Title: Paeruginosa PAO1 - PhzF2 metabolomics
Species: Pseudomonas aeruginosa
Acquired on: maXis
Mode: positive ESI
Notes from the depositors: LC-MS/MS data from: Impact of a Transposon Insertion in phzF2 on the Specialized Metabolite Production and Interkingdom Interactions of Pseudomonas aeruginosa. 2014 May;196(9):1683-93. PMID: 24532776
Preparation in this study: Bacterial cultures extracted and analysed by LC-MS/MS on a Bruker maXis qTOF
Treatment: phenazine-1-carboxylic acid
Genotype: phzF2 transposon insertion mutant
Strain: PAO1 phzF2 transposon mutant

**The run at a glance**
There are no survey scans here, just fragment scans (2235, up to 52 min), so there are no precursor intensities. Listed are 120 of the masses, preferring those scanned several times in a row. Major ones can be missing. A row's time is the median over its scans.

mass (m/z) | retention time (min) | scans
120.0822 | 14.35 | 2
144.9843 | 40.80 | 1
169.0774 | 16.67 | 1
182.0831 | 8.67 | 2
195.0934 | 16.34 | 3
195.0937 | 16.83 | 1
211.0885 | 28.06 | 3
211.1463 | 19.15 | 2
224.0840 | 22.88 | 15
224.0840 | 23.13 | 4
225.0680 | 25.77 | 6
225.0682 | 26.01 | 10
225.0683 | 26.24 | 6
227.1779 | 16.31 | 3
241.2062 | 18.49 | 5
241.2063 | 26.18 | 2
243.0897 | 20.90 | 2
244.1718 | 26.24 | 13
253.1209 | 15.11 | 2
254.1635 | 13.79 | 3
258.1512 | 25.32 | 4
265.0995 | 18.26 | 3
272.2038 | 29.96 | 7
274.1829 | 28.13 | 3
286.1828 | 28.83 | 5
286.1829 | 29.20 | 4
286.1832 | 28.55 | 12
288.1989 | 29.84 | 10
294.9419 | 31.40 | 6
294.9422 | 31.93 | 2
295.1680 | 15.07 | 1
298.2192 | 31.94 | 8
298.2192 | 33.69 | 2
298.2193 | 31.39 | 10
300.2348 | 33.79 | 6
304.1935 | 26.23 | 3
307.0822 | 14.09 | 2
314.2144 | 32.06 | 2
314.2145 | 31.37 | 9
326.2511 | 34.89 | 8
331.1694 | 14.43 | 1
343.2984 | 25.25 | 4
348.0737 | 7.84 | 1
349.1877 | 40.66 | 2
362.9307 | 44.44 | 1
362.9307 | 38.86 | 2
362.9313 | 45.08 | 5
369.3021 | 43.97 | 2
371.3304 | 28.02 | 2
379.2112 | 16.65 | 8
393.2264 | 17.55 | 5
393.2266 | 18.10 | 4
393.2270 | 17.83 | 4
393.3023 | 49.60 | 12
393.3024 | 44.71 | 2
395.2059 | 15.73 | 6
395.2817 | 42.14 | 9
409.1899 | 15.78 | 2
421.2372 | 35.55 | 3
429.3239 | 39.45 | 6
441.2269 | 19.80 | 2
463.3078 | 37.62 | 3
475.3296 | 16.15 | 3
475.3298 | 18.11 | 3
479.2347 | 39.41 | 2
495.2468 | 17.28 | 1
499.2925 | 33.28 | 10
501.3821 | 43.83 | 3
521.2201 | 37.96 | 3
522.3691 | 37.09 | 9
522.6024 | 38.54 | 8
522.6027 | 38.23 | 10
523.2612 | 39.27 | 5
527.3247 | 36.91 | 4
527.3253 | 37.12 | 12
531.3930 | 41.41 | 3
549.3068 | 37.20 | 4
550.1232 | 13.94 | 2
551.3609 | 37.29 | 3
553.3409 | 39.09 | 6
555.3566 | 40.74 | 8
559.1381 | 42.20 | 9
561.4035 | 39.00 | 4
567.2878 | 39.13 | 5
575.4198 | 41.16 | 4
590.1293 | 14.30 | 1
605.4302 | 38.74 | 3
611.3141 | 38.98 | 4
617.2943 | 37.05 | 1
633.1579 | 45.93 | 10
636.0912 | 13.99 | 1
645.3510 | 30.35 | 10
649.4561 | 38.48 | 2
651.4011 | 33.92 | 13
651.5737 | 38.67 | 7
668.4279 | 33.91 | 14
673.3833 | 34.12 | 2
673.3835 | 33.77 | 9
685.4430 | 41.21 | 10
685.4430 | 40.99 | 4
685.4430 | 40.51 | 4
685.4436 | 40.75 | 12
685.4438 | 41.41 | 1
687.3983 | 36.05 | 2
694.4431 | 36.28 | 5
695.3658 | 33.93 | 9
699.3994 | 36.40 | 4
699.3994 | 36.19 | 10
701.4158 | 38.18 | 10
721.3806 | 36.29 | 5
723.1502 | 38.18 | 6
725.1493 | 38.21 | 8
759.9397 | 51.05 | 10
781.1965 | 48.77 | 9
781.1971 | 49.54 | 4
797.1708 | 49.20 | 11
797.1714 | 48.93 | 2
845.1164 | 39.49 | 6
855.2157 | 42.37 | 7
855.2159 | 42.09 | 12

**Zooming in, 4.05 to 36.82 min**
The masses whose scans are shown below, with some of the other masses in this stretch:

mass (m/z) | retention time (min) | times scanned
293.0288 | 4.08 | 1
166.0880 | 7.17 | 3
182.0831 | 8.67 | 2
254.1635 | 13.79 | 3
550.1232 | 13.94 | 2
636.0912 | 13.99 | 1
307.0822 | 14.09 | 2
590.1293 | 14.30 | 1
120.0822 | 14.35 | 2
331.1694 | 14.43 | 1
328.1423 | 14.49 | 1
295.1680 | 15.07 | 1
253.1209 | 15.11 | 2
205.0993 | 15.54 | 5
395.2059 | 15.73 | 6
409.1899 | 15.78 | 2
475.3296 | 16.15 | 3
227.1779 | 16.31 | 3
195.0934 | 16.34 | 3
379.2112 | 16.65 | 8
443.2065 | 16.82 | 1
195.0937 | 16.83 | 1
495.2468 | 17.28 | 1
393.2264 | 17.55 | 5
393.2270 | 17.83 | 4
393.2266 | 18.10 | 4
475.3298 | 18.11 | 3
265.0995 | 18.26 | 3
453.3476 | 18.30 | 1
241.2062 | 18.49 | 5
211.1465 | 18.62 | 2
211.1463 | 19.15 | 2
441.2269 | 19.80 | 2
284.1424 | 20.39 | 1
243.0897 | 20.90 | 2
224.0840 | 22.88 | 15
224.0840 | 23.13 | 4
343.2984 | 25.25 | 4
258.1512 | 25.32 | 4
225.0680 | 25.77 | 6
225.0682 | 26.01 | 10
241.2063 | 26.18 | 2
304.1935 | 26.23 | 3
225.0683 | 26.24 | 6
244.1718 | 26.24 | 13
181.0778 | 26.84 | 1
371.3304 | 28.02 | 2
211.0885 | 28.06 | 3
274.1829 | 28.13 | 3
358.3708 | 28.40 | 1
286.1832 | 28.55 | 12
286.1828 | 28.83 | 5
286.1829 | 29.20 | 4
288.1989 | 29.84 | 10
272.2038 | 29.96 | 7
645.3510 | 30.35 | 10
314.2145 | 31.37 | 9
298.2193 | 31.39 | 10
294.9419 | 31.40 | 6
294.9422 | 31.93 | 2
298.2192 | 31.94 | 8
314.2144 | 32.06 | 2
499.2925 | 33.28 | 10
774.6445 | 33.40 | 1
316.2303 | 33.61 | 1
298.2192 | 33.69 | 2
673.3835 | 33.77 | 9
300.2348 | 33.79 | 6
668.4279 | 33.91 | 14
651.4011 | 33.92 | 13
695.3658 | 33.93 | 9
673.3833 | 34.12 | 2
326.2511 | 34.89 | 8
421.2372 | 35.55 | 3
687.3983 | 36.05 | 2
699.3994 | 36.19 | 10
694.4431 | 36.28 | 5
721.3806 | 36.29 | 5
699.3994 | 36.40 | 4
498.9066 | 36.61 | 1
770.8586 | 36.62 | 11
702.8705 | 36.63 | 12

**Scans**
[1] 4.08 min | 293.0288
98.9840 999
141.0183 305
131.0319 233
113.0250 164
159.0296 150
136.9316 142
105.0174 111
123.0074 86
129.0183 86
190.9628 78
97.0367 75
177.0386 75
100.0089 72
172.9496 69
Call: Ion formula probably C6H14O11P+. (p = 0.80).
Peak formulas, by exact mass:
- m/z 98.9840 H4O4P+
- m/z 105.0174 C3H5O4+
- m/z 113.0250 C5H5O3+
- m/z 129.0183 C5H5O4+
- m/z 141.0183 C6H5O4+
- m/z 159.0296 C6H7O5+

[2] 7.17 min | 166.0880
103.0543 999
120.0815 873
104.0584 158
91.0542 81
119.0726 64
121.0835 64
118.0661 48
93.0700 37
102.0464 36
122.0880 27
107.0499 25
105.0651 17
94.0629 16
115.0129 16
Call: [M+H]+ of C9H11NO2; best candidate, uncertain: Phenylalanine, NC(Cc1ccccc1)C(=O)O. (p = 0.51).
Peak formulas, by exact mass:
- m/z 91.0542 C7H7+ (C2H5NO2 lost)
- m/z 103.0543 C8H7+ (CH5NO2 lost)
- m/z 118.0661 C8H8N+ (CH4O2 lost)
- m/z 120.0815 C8H10N+ (CH2O2 lost)
Chance of each structure for C9H11NO2 [M+H]+:
- Phenylalanine, NC(Cc1ccccc1)C(=O)O, p=0.51
- not listed, p=0.49

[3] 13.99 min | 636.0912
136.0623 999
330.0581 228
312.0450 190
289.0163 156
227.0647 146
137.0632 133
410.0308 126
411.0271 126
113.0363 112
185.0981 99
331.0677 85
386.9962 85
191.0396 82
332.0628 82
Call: Ion formula probably C19H24N7O14P2+. (p = 0.59) Class: Purine nucleotides.

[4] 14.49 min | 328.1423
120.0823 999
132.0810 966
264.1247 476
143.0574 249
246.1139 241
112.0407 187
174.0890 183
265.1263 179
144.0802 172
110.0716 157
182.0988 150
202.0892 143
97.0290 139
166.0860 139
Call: Ion formula probably C15H22NO7+. (p = 0.54).
Peak formulas, by exact mass:
- m/z 97.0290 C5H5O2+
- m/z 112.0407 C5H6NO2+
- m/z 120.0823 C8H10N+
- m/z 132.0810 C9H10N+
- m/z 144.0802 C10H10N+
- m/z 166.0860 C9H12NO2+
- m/z 246.1139 C14H16NO3+
- m/z 264.1247 C14H18NO4+ (CH2O2 + H2O lost)

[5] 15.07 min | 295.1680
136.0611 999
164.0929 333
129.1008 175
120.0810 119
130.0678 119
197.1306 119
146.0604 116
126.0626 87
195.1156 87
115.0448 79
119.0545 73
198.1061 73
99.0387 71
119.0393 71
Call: Low-mass fragments fit 120.0810 C8H10N+.

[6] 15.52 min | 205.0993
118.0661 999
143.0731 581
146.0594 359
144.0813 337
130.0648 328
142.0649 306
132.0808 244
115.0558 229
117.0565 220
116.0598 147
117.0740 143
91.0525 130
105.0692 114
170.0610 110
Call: Ion formula C11H13N2O2+; adduct and structure open. (p = 1.00). Class: Indoles and derivatives.
Peak formulas, by exact mass:
- m/z 105.0692 C8H9+
- m/z 115.0558 C9H7+ (C2H6N2O2 lost)
- m/z 118.0661 C8H8N+ (C3H5NO2 lost)
- m/z 130.0648 C9H8N+ (C2H5NO2 lost)
- m/z 132.0808 C9H10N+ (C2H3NO2 lost)
- m/z 142.0649 C10H8N+ (CH5NO2 lost)
- m/z 144.0813 C10H10N+ (CH3NO2 lost)
- m/z 146.0594 C9H8NO+ (C2H5NO lost)
- m/z 170.0610 C11H8NO+ (H2O + NH3 lost)

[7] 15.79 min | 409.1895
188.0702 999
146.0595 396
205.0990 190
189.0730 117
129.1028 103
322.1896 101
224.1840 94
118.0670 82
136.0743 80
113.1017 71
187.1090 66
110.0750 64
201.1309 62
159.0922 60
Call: Ion C22H25N4O4+, likely [M+H]+ of C22H24N4O4; structure open. (p = 0.76).
Peak formulas, by exact mass:
- m/z 129.1028 C6H13N2O+
- m/z 146.0595 C9H8NO+
- m/z 159.0922 C10H11N2+
- m/z 187.1090 C8H15N2O3+
- m/z 188.0702 C11H10NO2+
- m/z 205.0990 C11H13N2O2+
- m/z 322.1896 C20H24N3O+ (C2HNO3 lost)

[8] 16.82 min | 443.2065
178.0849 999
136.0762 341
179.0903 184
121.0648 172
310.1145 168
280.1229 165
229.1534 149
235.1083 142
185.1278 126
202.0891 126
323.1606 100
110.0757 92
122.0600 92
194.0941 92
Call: No annotation.

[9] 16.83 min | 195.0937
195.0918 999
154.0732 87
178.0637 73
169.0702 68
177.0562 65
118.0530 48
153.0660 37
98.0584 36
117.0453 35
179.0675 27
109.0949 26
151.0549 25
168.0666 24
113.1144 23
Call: Ion formula probably C13H11N2+.

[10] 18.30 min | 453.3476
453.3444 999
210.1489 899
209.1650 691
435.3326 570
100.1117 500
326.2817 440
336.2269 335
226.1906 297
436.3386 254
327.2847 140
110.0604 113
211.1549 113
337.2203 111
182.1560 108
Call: Ion formula C24H45N4O4+; adduct and structure open. (p = 1.00). Class: Lactams.
Peak formulas, by exact mass:
- m/z 100.1117 C6H14N+
- m/z 110.0604 C6H8NO+
- m/z 209.1650 C12H21N2O+
- m/z 210.1489 C12H20NO2+
- m/z 226.1906 C12H24N3O+
- m/z 336.2269 C18H30N3O3+
- m/z 337.2203 C17H29N4O3+
- m/z 435.3326 C24H43N4O3+ (H2O lost)
- m/z 453.3444 C24H45N4O4+ (precursor)

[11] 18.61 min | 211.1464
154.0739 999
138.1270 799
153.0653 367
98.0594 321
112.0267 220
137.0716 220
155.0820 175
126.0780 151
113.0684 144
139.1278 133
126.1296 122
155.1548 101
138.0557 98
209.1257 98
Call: [M+H]+ of C11H18N2O2; a weak lead is Cyclo(proline-leucine), CC(C)CC1NC(=O)C2CCCN2C1=O or something close to it. (p = 0.69). Class: Carboxylic acids and derivatives.
Peak formulas, by exact mass:
- m/z 98.0594 C5H8NO+
- m/z 137.0716 C7H9N2O+ (C4H10O lost)
- m/z 138.0557 C7H8NO2+ (C4H11N lost)
- m/z 138.1270 C9H16N+ (C2H3NO2 lost)
- m/z 153.0653 C7H9N2O2+ (C4H10 lost)
- m/z 155.0820 C7H11N2O2+ (C4H8 lost)
- m/z 155.1548 C9H19N2+ (C2O2 lost)

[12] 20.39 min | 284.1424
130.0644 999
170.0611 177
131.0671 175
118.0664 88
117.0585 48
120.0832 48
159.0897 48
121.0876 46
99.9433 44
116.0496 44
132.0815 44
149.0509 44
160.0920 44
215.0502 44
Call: cyclo(L-Trp-L-Pro), O=C1NC(Cc2c[nH]c3ccccc23)C(=O)N2CCCC12 or a close isomer (C16H17N3O2, [M+H]+). (p = 0.94). Class: Carboxylic acids and derivatives.
Peak formulas, by exact mass:
- m/z 116.0496 C8H6N+
- m/z 118.0664 C8H8N+
- m/z 130.0644 C9H8N+
- m/z 132.0815 C9H10N+
- m/z 170.0611 C11H8NO+

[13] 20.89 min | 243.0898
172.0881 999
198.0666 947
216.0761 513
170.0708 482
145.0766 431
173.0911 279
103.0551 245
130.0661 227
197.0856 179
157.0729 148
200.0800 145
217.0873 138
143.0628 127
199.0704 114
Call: Tentative: lumichrome (C12H10N4O2, [M+H]+), O=c1[nH]c(=O)c2nc3cc(C)c(C)cc3nc2[nH]1, or a close isomer. (Pteridines and derivatives).
Peak formulas, by exact mass:
- m/z 103.0551 C8H7+
- m/z 130.0661 C9H8N+
- m/z 145.0766 C9H9N2+ (C3H2N2O2 lost)
- m/z 170.0708 C10H8N3+ (C2H3NO2 lost)
- m/z 172.0881 C10H10N3+ (C2HNO2 lost)
- m/z 198.0666 C11H8N3O+ (CH3NO lost)
- m/z 200.0800 C11H10N3O+ (HNCO lost)
- m/z 216.0761 C11H10N3O2+ (HCN lost)

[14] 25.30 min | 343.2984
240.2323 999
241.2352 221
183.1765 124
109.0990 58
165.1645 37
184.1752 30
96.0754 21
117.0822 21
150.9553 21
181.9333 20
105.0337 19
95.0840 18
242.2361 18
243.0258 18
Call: Ion formula C19H39N2O3+; adduct and structure open. (p = 0.96). Class: Carboxylic acids and derivatives. A better scan would help confirm this.
Peak formulas, by exact mass:
- m/z 240.2323 C15H30NO+

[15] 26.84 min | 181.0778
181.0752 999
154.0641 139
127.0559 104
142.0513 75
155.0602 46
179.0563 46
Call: Ion C12H9N2+, likely [M+H]+ of C12H8N2; structure open. (p = 0.99).
Peak formulas, by exact mass:
- m/z 127.0559 C10H7+ (C2H2N2 lost)
- m/z 154.0641 C11H8N+ (HCN lost)
- m/z 155.0602 C10H7N2+ (C2H2 lost)
- m/z 181.0752 C12H9N2+ (precursor)
Chance of each structure for C12H8N2 [M+H]+:
- 1,10-Phenanthroline, c1cnc2c(c1)ccc1cccnc12, p=0.44
- 1,7-phenanthroline, c1cnc2c(c1)ccc1ncccc12, p=0.18
- 4-(2-pyridin-4-ylethynyl)pyridine, C(#Cc1ccncc1)c1ccncc1, p=0.06
- not listed, p=0.32

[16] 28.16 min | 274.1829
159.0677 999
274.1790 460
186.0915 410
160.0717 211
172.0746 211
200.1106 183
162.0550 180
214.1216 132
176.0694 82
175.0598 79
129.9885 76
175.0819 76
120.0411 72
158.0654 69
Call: Ion C17H24NO2+, likely [M+H]+ of C17H23NO2; structure open. (p = 0.96). Class: Quinolines and derivatives.
Peak formulas, by exact mass:
- m/z 162.0550 C9H8NO2+
- m/z 172.0746 C11H10NO+
- m/z 176.0694 C10H10NO2+ (C7H14 lost)
- m/z 186.0915 C12H12NO+ (C5H12O lost)
- m/z 214.1216 C14H16NO+ (C3H8O lost)
- m/z 274.1790 C17H24NO2+ (precursor)
Chance of each structure for C17H23NO2 [M+H]+:
- 2-n-octyl-4-hydroxyquinoline N-oxide, CCCCCCCCc1cc(O)c2ccccc2[n+]1[O-], p=0.48
- 2-heptyl-1-methoxy-4(1H)-quinolinone, CCCCCCCc1cc(=O)c2ccccc2n1OC, p=0.05
- not listed, p=0.47

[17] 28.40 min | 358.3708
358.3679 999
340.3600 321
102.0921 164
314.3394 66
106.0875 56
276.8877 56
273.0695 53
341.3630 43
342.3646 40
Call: Ion formula probably C22H48NO2+. (p = 0.87).
Peak formulas, by exact mass:
- m/z 314.3394 C20H44NO+ (C2H4O lost)
- m/z 340.3600 C22H46NO+ (H2O lost)
- m/z 358.3679 C22H48NO2+ (precursor)

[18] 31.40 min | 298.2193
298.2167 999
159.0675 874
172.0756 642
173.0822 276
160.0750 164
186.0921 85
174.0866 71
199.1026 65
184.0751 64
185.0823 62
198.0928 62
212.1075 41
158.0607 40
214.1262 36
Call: [M+H]+ of C20H27NO; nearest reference CCCCCCCCC=CCc1cc(=O)c2ccccc2[nH]1, or a close isomer. Branching and double-bond position are not determined by this spectrum.
Peak formulas, by exact mass:
- m/z 158.0607 C10H8NO+
- m/z 160.0750 C10H10NO+
- m/z 172.0756 C11H10NO+
- m/z 184.0751 C12H10NO+
- m/z 186.0921 C12H12NO+
- m/z 198.0928 C13H12NO+
- m/z 298.2167 C20H28NO+ (precursor)

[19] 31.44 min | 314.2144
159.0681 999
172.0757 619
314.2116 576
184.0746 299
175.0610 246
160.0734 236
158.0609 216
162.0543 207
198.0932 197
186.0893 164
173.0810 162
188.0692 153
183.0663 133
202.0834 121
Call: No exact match. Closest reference: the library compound, CCCCCC=CCc1c(C)c(O)c2ccccc2[n+]1[O-] ([M+H]+ 286.1802), shifted by +28.0313 (+C2H4). Formula C20H27NO2, [M+H]+. The formula is firmer than the structure.
Peak formulas, by exact mass:
- m/z 158.0609 C10H8NO+
- m/z 162.0543 C9H8NO2+
- m/z 172.0757 C11H10NO+
- m/z 184.0746 C12H10NO+
- m/z 188.0692 C11H10NO2+
- m/z 198.0932 C13H12NO+
- m/z 314.2116 C20H28NO2+ (precursor)

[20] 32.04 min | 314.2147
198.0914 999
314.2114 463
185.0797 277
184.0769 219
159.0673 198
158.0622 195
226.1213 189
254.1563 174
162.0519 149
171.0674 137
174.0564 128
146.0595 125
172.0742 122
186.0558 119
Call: Ion C20H28NO2+, likely [M+H]+ of C20H27NO2; structure open. (p = 0.76). Class: Quinolines and derivatives. A better scan would help confirm this.
Peak formulas, by exact mass:
- m/z 146.0595 C9H8NO+
- m/z 172.0742 C11H10NO+
- m/z 174.0564 C10H8NO2+
- m/z 184.0769 C12H10NO+
- m/z 186.0558 C11H8NO2+
- m/z 198.0914 C13H12NO+
- m/z 226.1213 C15H16NO+ (C5H12O lost)
- m/z 254.1563 C17H20NO+ (C3H8O lost)
- m/z 314.2114 C20H28NO2+ (precursor)
Chance of each structure for C20H27NO2 [M+H]+:
- CCCCCCCCCC=Cc1cc(=O)c2ccccc2n1O (in silico), p=0.13
- not listed, p=0.87

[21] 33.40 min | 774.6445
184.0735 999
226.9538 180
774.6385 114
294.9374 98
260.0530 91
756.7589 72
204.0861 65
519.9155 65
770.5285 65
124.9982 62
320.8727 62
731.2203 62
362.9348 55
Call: ether phosphatidylcholine; PC O-36:1; C44H88NO7P; [M+H]+.
Peak formulas, by exact mass:
- m/z 184.0735 C5H15NO4P+
- m/z 774.6385 C44H89NO7P+ (precursor)

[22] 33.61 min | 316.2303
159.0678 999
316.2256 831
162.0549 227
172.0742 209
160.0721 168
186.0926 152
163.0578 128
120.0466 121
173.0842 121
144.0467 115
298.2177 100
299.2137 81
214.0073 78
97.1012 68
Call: Ion C20H30NO2+, likely [M+H]+ of C20H29NO2; structure open. (p = 0.95). Class: Quinolines and derivatives.
Peak formulas, by exact mass:
- m/z 97.1012 C7H13+
- m/z 162.0549 C9H8NO2+
- m/z 172.0742 C11H10NO+
- m/z 186.0926 C12H12NO+
- m/z 298.2177 C20H28NO+ (H2O lost)
- m/z 316.2256 C20H30NO2+ (precursor)
Chance of each structure for C20H29NO2 [M+H]+:
- 1-hydroxy-2-undecylquinolin-4-one, CCCCCCCCCCCc1cc(=O)c2ccccc2n1O, p=0.47
- not listed, p=0.53

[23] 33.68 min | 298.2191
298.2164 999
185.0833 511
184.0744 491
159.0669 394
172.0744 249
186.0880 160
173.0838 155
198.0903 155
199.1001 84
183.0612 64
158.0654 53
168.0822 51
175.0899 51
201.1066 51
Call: Formula C20H27NO ([M+H]+), rings plus double bonds: 8. No structure assigned.
Peak formulas, by exact mass:
- m/z 168.0822 C12H10N+
- m/z 172.0744 C11H10NO+
- m/z 198.0903 C13H12NO+
- m/z 298.2164 C20H28NO+ (precursor)

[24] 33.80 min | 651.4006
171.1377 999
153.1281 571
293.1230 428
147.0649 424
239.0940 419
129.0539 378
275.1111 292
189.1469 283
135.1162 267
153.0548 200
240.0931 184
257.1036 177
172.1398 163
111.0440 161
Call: Ion C32H59O13+, likely [M+H]+ of C32H58O13; structure open. (p = 0.98). Class: Fatty Acyls.
Peak formulas, by exact mass:
- m/z 111.0440 C6H7O2+
- m/z 129.0539 C6H9O3+
- m/z 135.1162 C10H15+
- m/z 147.0649 C6H11O4+
- m/z 153.0548 C8H9O3+
- m/z 153.1281 C10H17O+
- m/z 171.1377 C10H19O2+
- m/z 189.1469 C10H21O3+
- m/z 257.1036 C12H17O6+
- m/z 275.1111 C12H19O7+
- m/z 293.1230 C12H21O8+
Chance of each structure for C32H58O13 [M+H]+:
- Rha-Rha-C10-C10, CCCCCCCC(CC(=O)O)OC(=O)CC(CCCCCCC)OC1OC(C)C(O)C(O)C1OC1OC(C)C(O)C(O)C1O, p=0.49
- CCCCCCCC(CC(=O)O)OC(=O)CC(CCCCCCC)OC1OC(C)C(O)C(OC2OC(C)C(O)C(O)C2O)C1O, p=0.08
- not listed, p=0.43

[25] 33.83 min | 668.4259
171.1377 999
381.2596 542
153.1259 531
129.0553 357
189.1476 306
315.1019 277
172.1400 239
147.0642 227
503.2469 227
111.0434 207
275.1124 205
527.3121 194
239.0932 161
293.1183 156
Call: Comes out with scan 24, and the two masses fit one molecule, C32H58O13, as [M+H]+ there and [M+NH4]+ here. So this ion is probably C32H62NO13+.
Peak formulas, by exact mass:
- m/z 111.0434 C6H7O2+
- m/z 129.0553 C6H9O3+
- m/z 147.0642 C6H11O4+
- m/z 153.1259 C10H17O+
- m/z 171.1377 C10H19O2+
- m/z 189.1476 C10H21O3+
- m/z 239.0932 C12H15O5+
- m/z 275.1124 C12H19O7+
- m/z 293.1183 C19H17O3+
- m/z 315.1019 C21H15O3+
Chance of each structure for C32H58O13 [M+NH4]+:
- Rha-Rha-C10-C10, CCCCCCCC(CC(=O)O)OC(=O)CC(CCCCCCC)OC1OC(C)C(O)C(O)C1OC1OC(C)C(O)C(O)C1O, p=0.47
- CCCCCCCC(CC(=O)O)OC(=O)CC(CCCCCCC)OC1OC(C)C(O)C(OC2OC(C)C(O)C(O)C2O)C1O, p=0.12
- not listed, p=0.41

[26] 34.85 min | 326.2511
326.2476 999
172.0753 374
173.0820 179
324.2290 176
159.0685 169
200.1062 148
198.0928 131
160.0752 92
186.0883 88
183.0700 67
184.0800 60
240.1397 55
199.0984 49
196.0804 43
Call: Ion C22H32NO+, likely [M+H]+ of C22H31NO; structure open. (p = 0.92). Class: Quinolines and derivatives.
Peak formulas, by exact mass:
- m/z 160.0752 C10H10NO+
- m/z 172.0753 C11H10NO+
- m/z 198.0928 C13H12NO+
- m/z 200.1062 C13H14NO+
- m/z 240.1397 C16H18NO+ (C6H14 lost)
- m/z 326.2476 C22H32NO+ (precursor)

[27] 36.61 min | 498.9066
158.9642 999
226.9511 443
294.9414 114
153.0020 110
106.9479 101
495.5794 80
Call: Likely inorganic or metal-containing ion. (p = 0.80)

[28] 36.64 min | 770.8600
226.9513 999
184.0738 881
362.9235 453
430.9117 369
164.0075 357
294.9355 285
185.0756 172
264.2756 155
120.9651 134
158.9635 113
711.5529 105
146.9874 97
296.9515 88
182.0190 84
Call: Reads as salt cluster ion (C11H7O18F6Na10+). A better scan would help confirm this. (p = 0.88)

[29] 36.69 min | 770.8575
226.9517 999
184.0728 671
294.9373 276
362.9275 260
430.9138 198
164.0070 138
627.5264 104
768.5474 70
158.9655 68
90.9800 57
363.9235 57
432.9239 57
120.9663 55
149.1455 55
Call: Reads as salt cluster ion (C11H7O18F6Na10+). (p = 0.90)

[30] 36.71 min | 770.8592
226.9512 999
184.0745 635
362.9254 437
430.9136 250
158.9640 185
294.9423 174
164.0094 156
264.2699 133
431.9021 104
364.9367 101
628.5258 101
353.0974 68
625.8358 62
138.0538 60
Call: Reads as salt cluster ion (C11H7O18F6Na10+). A better scan would help confirm this. (p = 0.88)

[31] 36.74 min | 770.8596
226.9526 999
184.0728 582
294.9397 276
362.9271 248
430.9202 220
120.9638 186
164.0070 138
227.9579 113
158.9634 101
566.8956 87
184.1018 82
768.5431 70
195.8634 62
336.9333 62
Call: Reads as salt cluster ion (C11H7O18F6Na10+). A better scan would help confirm this. (p = 0.88)

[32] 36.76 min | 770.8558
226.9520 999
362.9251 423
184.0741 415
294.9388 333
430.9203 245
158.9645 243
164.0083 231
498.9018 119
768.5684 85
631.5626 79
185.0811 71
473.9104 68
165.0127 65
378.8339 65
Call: Likely salt cluster ion. A better scan would help confirm this. (p = 0.88)

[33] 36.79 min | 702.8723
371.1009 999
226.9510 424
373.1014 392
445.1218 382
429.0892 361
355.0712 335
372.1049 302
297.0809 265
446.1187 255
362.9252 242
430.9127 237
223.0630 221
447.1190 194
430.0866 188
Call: Reads as salt cluster ion (C10H6O16F6Na9+). A better scan would help confirm this. (p = 0.86)

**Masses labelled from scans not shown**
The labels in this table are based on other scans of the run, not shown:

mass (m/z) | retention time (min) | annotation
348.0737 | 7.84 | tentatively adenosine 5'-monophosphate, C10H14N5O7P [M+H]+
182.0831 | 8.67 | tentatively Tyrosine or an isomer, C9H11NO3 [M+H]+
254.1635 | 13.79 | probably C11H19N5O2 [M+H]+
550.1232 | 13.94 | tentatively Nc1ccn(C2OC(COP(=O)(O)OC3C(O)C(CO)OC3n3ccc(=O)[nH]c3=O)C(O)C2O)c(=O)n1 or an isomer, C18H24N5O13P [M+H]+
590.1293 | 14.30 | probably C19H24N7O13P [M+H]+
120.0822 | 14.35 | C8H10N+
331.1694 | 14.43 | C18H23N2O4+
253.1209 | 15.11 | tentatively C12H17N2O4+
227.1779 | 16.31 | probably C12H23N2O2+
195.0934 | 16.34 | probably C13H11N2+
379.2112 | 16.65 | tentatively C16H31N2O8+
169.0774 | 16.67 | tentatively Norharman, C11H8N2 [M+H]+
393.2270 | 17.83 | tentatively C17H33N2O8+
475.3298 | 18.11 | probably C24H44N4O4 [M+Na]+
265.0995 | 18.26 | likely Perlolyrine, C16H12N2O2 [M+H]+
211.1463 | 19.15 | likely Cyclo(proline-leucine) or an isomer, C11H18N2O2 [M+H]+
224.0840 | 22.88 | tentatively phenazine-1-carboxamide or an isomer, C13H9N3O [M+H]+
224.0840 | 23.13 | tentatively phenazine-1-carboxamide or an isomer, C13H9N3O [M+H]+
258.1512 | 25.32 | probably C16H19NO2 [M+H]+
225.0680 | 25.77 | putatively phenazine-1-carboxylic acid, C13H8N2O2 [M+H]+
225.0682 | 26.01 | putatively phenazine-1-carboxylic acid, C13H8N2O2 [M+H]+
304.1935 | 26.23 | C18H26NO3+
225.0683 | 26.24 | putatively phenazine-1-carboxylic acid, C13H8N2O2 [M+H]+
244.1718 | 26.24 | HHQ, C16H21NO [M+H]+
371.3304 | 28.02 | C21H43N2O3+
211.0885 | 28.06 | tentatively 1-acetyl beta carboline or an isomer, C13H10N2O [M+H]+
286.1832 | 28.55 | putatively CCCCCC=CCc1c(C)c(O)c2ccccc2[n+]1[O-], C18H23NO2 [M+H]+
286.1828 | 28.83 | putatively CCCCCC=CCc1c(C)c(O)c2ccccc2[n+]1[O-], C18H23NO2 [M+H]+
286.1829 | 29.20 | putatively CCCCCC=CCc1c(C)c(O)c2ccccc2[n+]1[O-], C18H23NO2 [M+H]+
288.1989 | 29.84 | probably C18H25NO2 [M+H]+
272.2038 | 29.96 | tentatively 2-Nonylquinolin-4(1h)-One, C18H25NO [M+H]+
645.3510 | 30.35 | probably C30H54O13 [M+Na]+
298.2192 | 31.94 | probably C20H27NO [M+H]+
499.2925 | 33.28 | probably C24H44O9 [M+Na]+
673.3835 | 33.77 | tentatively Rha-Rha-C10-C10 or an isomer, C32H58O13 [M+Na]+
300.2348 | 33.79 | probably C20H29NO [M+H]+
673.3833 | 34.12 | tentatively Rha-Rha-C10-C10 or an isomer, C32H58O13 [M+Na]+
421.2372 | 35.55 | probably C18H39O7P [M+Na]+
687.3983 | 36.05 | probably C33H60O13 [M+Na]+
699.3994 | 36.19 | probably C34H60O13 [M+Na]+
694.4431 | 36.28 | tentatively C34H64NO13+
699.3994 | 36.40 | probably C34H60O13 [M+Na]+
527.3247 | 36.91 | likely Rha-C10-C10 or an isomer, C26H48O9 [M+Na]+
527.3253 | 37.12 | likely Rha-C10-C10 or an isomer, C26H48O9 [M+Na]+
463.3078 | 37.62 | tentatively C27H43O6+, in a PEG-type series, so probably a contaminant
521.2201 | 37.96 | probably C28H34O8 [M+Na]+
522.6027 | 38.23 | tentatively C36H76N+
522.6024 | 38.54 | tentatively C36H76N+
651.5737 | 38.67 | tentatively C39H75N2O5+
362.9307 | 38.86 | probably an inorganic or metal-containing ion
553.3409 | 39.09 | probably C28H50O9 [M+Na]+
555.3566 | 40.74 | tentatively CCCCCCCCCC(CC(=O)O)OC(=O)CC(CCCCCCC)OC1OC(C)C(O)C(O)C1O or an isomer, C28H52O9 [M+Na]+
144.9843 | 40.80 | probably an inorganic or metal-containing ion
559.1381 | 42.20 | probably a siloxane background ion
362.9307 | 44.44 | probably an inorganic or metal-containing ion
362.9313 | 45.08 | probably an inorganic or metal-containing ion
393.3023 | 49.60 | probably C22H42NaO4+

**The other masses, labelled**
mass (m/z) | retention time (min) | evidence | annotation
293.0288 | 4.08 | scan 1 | tentatively C6H14O11P+
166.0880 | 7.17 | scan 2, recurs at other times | tentatively Phenylalanine, C9H11NO2 [M+H]+ (perhaps background, or a peak's tail)
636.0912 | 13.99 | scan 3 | tentatively C19H24N7O14P2+
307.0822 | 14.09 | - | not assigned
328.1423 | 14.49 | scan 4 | tentatively C15H22NO7+
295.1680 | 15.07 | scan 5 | not assigned
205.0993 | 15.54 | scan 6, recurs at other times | C11H13N2O2+ (perhaps background, or a peak's tail)
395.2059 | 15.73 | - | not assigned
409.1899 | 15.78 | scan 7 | probably C22H24N4O4 [M+H]+
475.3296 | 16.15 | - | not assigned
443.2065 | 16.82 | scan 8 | not assigned
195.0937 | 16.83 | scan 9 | tentatively C13H11N2+
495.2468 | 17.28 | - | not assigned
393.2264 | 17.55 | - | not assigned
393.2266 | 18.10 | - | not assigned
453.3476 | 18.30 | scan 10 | C24H45N4O4+
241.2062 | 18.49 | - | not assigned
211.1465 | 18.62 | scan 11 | tentatively Cyclo(proline-leucine) or an isomer, C11H18N2O2 [M+H]+
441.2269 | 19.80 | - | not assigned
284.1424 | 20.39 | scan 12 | cyclo(L-Trp-L-Pro) or an isomer, C16H17N3O2 [M+H]+
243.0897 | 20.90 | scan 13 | tentatively lumichrome or an isomer, C12H10N4O2 [M+H]+
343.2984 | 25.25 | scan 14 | probably C19H39N2O3+
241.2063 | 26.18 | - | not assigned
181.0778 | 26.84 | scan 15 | probably C12H8N2 [M+H]+
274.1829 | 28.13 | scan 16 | probably C17H23NO2 [M+H]+
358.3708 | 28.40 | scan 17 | tentatively C22H48NO2+
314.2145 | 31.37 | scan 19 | probably C20H27NO2 [M+H]+
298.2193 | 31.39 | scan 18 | tentatively CCCCCCCCC=CCc1cc(=O)c2ccccc2[nH]1 or an isomer, C20H27NO [M+H]+
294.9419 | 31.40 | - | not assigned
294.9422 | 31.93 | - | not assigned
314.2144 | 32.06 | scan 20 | probably C20H27NO2 [M+H]+
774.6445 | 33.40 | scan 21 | PC O-36:1, C44H88NO7P [M+H]+
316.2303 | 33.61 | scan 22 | probably C20H29NO2 [M+H]+
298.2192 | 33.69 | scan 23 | probably C20H27NO [M+H]+
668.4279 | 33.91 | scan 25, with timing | probably [M+NH4]+ of the molecule that gives 651.4011 (C32H58O13)
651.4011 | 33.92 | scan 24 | probably C32H58O13 [M+H]+
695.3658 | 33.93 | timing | probably [M+2Na-H]+ of the molecule that gives 651.4011 (C32H58O13)
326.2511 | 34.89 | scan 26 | probably C22H31NO [M+H]+
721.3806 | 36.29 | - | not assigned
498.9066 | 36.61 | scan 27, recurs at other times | probably an inorganic or metal-containing ion (perhaps background, or a peak's tail)
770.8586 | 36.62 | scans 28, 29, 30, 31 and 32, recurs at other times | probably a salt cluster ion (perhaps background, or a peak's tail)
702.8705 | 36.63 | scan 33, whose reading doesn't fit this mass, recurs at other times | not assigned (perhaps background, or a peak's tail)
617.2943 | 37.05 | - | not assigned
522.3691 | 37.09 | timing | probably [M+NH4]+ of the molecule that gives 527.3253 (likely Rha-C10-C10 or an isomer)
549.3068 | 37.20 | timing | probably [M+2Na-H]+ of the molecule that gives 527.3253 (likely Rha-C10-C10 or an isomer)
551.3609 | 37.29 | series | likely an ethoxylated polymer, in a series with steps of C2H4O
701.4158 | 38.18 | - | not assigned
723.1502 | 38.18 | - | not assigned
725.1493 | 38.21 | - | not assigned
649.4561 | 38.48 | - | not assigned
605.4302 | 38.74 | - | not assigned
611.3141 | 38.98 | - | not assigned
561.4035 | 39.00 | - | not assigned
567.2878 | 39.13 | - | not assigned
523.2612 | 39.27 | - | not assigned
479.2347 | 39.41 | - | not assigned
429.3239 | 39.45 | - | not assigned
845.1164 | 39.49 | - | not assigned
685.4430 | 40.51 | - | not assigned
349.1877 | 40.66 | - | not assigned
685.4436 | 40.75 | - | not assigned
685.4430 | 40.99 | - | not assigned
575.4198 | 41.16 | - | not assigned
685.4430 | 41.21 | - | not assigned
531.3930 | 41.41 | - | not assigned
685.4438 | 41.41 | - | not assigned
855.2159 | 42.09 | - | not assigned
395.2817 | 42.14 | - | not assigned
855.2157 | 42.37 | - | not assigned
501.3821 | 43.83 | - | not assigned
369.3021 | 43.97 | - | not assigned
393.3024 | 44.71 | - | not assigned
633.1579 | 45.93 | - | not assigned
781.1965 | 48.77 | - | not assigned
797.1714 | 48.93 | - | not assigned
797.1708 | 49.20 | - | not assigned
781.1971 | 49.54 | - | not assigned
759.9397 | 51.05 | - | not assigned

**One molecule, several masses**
- At 33.92 min, 3 masses probably come from one molecule, C32H58O13: 651.4011 [M+H]+, 668.4279 [M+NH4]+ and 695.3658 [M+2Na-H]+.
- At 37.12 min, 3 masses probably come from one molecule, likely Rha-C10-C10 or an isomer (C26H48O9): 527.3253 [M+Na]+, 522.3691 [M+NH4]+ and 549.3068 [M+2Na-H]+.